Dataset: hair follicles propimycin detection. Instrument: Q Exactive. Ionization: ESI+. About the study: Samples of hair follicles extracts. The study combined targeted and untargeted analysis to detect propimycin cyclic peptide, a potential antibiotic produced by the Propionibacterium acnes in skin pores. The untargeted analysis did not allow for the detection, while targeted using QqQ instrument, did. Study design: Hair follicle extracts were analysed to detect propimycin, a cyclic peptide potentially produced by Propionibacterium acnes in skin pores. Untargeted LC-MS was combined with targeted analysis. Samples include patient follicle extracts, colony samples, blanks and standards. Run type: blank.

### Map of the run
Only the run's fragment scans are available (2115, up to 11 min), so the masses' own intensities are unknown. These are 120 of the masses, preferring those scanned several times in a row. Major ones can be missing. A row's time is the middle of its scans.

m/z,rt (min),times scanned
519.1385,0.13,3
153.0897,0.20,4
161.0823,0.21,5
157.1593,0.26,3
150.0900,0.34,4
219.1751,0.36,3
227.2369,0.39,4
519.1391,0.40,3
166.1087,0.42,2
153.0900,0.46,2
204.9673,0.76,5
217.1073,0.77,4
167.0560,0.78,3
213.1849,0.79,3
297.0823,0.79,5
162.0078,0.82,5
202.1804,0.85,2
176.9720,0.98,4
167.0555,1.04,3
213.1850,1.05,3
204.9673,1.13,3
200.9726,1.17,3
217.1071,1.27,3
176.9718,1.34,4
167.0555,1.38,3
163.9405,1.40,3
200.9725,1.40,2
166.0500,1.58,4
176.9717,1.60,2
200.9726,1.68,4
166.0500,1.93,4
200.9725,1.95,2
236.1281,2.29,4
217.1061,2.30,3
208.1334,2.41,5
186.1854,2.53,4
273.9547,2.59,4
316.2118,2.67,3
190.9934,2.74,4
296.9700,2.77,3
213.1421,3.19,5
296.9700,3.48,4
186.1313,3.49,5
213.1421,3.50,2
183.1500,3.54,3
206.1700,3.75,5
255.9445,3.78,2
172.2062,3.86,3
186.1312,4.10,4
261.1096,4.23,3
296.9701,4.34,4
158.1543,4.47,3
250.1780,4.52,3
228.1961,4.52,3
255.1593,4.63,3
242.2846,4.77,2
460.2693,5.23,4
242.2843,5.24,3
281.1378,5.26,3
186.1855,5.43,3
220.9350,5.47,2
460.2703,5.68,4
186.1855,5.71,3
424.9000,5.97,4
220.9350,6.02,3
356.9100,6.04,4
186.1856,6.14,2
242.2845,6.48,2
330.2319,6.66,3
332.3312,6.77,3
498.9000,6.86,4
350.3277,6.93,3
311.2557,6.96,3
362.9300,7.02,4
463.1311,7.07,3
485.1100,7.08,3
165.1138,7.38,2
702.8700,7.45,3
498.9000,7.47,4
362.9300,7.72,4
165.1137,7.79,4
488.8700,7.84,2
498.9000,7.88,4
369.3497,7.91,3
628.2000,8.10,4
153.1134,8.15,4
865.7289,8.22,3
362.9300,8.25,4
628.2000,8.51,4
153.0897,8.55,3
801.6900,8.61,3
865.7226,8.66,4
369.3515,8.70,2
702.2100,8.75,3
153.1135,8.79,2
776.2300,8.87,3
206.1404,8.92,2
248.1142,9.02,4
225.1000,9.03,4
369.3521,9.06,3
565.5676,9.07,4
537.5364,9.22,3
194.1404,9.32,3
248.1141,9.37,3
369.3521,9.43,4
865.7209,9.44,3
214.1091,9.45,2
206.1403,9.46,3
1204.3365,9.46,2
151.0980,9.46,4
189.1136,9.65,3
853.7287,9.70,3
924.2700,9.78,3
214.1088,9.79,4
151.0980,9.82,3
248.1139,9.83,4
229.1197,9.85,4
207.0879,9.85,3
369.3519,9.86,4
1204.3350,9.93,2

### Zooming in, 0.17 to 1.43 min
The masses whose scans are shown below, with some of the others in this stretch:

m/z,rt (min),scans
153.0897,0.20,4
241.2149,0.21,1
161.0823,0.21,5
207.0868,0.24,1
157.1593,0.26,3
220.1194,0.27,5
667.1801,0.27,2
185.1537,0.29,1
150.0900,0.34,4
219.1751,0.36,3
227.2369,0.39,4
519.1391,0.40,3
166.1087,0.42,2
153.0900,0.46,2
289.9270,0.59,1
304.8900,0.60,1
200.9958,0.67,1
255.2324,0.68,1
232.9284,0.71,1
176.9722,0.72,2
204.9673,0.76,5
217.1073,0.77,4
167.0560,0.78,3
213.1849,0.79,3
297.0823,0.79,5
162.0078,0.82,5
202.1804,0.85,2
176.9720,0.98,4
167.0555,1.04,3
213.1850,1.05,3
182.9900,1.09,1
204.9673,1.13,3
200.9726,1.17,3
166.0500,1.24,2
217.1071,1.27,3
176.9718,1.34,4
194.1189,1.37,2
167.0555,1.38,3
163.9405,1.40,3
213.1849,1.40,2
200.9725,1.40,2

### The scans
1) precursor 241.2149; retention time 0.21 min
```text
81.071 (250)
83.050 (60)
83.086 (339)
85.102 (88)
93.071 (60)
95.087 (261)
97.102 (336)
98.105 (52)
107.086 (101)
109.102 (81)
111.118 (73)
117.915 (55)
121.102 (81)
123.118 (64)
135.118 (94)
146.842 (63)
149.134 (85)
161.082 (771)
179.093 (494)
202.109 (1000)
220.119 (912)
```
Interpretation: Ion formula probably C15H29O2+. Much of the strong signal is not assigned to this ion.

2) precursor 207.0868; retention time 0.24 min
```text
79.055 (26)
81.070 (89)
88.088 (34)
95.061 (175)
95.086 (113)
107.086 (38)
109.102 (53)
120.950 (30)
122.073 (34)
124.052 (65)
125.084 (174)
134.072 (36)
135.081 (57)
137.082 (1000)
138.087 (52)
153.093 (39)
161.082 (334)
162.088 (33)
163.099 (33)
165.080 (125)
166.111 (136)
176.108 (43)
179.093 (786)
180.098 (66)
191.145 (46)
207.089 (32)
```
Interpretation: Ion formula C9H11N4O2+; adduct and structure open. (p = 0.99).
Peak assignments: 81.070: C6H9+ | 95.061: C5H7N2+ | 95.086: C7H11+ | 124.052: C5H6N3O+ (C4H5NO lost) | 137.082: C6H9N4+ (C3H2O2 lost) | 161.082: C8H9N4+ (CH2O2 lost) | 179.093: C8H11N4O+ (CO lost) | 207.089: C9H11N4O2+ precursor

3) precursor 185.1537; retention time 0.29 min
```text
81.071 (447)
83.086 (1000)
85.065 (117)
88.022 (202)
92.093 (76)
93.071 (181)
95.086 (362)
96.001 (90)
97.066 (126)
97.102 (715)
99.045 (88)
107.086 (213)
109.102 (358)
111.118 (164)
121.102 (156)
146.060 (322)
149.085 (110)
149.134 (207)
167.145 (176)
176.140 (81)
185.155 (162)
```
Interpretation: Ion C11H21O2+, likely [M+H]+ of C11H20O2; structure open. (p = 0.83).
Peak assignments: 81.071: C6H9+ | 83.086: C6H11+ | 85.065: C5H9O+ | 93.071: C7H9+ | 95.086: C7H11+ (C4H10O2 lost) | 97.066: C6H9O+ (C5H12O lost) | 97.102: C7H13+ (C4H8O2 lost) | 99.045: C5H7O2+ (C6H14 lost) | 107.086: C8H11+ | 109.102: C8H13+ (C3H8O2 lost) | 111.118: C8H15+ (C3H6O2 lost) | 121.102: C9H13+ | 149.134: C11H17+ (2 H2O lost) | 167.145: C11H19O+ (H2O lost) | 185.155: C11H21O2+ precursor

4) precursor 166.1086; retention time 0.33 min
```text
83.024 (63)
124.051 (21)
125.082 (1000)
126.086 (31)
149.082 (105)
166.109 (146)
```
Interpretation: Ion formula C7H12N5+; adduct and structure open. (p = 1.00).
Peak assignments: 125.082: C5H9N4+ (C2H3N lost) | 149.082: C7H9N4+ (NH3 lost) | 166.109: C7H12N5+ precursor

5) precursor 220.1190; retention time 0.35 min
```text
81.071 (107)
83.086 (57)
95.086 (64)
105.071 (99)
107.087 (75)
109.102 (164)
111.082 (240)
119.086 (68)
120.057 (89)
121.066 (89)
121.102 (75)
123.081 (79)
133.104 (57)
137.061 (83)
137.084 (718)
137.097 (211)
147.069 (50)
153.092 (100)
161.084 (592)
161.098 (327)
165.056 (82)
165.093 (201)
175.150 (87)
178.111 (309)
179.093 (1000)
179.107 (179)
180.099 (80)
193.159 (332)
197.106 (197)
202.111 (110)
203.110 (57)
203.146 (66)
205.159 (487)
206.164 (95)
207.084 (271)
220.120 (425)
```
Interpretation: Ion formula probably C10H14N5O+. Another ion of the same compound would help confirm this.

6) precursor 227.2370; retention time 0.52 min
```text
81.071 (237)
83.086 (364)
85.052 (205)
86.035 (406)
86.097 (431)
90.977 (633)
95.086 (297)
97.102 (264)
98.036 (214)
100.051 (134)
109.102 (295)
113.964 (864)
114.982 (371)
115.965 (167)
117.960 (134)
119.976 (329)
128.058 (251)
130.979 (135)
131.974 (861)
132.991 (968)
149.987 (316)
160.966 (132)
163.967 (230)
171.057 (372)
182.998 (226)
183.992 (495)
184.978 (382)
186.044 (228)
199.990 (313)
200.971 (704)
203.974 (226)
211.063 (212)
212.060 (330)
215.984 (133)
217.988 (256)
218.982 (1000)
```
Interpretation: Fragments with one fitting formula: 97.102 C7H13+, 83.086 C6H11+.

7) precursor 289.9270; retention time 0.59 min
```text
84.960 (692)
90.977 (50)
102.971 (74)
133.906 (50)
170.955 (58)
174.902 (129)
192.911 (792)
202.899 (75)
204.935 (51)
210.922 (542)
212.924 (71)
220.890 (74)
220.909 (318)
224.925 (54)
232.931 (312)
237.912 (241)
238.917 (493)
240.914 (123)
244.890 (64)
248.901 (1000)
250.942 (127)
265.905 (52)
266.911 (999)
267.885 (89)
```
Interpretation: Likely inorganic or metal-containing ion. (p = 0.80)

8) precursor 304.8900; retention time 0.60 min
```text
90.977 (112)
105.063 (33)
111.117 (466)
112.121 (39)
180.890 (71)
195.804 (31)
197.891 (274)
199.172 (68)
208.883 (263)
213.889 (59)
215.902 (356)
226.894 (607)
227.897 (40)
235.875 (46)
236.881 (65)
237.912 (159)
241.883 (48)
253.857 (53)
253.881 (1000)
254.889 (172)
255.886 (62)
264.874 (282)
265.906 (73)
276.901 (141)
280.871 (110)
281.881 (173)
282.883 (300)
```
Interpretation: Likely inorganic or metal-containing ion. (p = 0.80)

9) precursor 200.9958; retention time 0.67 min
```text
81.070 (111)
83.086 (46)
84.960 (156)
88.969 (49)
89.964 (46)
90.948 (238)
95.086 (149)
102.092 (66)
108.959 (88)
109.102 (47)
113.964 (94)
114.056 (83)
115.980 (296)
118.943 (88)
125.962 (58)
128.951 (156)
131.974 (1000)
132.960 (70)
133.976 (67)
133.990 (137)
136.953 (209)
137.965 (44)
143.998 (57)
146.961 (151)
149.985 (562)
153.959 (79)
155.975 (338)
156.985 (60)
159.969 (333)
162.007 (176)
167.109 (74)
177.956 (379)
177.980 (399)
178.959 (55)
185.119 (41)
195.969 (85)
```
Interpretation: Likely inorganic or metal-containing ion. (p = 0.80)

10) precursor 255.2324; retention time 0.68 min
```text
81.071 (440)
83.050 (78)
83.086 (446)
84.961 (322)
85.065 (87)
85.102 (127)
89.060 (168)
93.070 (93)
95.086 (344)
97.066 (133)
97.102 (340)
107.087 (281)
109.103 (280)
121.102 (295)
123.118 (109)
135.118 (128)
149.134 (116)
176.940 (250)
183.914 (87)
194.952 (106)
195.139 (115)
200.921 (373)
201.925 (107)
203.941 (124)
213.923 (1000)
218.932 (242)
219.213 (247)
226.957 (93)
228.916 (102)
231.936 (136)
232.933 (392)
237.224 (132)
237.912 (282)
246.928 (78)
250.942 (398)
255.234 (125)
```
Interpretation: Ion formula C16H31O2+; adduct and structure open. Much of the strong signal is not assigned to this ion.

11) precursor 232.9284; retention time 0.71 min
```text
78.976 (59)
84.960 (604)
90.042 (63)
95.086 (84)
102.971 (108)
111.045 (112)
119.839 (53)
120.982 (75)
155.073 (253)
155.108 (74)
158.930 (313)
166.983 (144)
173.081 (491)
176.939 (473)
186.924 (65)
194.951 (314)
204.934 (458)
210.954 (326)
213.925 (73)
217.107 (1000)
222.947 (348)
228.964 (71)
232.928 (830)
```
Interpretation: Likely inorganic or metal-containing ion. (p = 0.80)

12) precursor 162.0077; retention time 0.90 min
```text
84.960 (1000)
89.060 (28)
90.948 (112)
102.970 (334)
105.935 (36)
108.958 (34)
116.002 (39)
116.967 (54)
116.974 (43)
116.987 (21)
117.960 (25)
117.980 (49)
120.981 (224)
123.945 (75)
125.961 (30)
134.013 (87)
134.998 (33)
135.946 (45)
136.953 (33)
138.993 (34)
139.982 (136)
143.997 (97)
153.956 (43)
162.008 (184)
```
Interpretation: Likely inorganic or metal-containing ion. (p = 0.80)

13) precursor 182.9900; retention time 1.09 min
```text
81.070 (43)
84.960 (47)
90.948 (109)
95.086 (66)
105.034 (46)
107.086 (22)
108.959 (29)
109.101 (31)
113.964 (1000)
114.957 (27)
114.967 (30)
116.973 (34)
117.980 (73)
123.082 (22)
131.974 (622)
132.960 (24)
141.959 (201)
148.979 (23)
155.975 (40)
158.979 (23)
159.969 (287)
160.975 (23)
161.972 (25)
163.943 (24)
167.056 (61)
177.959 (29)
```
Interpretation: Likely inorganic or metal-containing ion. (p = 0.80)

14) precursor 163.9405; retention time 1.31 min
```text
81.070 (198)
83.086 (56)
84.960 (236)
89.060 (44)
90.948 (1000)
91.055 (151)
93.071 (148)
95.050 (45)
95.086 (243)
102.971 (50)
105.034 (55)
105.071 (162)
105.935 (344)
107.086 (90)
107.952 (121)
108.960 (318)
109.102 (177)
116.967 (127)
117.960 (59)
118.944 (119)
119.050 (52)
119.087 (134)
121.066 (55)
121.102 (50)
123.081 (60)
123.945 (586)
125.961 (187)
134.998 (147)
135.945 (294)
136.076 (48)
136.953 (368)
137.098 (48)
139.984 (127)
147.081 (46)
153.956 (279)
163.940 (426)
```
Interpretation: Reads as iron adduct ion (FeC2H4O5+). (p = 0.95)

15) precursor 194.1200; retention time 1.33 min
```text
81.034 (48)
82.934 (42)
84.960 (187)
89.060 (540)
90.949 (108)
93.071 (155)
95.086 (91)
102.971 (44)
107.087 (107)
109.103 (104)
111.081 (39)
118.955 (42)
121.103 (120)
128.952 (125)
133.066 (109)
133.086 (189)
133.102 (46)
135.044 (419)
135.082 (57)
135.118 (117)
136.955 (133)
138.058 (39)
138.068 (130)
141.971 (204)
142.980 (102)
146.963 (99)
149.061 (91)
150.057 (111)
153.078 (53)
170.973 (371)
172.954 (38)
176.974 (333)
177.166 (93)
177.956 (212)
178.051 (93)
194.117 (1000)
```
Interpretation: Losses from the precursor: C2H7N to 149.061. Fragments with one fitting formula: 133.102 C10H13+, 121.103 C9H13+, 109.103 C8H13+, 107.087 C8H11+, 95.086 C7H11+, 93.071 C7H9+, 89.060 C4H9O2+. Commonly read as 89.060 (polyethylene glycol unit), though other structures fit.

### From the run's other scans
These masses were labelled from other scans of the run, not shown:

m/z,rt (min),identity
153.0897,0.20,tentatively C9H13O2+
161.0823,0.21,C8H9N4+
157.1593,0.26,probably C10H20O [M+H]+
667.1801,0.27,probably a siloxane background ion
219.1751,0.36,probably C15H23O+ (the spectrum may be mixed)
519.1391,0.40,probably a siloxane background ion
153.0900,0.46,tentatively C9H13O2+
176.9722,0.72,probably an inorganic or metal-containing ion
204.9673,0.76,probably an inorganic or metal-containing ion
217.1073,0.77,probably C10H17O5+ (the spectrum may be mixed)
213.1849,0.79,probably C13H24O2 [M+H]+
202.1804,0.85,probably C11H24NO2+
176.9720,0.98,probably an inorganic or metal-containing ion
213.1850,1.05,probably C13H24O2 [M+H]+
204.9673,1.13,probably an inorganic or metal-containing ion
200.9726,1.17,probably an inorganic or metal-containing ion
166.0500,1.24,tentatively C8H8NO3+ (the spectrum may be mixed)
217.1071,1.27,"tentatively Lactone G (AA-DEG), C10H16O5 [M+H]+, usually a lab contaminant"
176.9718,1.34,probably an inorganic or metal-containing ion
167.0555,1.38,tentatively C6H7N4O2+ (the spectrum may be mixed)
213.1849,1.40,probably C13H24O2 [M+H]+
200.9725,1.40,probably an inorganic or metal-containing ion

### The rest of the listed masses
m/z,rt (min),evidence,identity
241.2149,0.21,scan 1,tentatively C15H29O2+ (the spectrum may be mixed)
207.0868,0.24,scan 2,C9H11N4O2+
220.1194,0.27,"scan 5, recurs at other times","tentatively C10H14N5O+ (perhaps background, or a peak's tail)"
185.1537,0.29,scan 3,probably C11H20O2 [M+H]+
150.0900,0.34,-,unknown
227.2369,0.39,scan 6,unknown
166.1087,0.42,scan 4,C7H12N5+
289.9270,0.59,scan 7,probably an inorganic or metal-containing ion
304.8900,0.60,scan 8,probably an inorganic or metal-containing ion
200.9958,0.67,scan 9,probably an inorganic or metal-containing ion
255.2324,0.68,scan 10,probably C16H31O2+ (the spectrum may be mixed)
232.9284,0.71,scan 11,probably an inorganic or metal-containing ion
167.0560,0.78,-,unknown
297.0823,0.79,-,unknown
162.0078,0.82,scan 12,probably an inorganic or metal-containing ion
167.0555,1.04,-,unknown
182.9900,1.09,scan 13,probably an inorganic or metal-containing ion
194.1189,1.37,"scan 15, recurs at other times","unknown (perhaps background, or a peak's tail)"
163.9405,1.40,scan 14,probably an iron adduct ion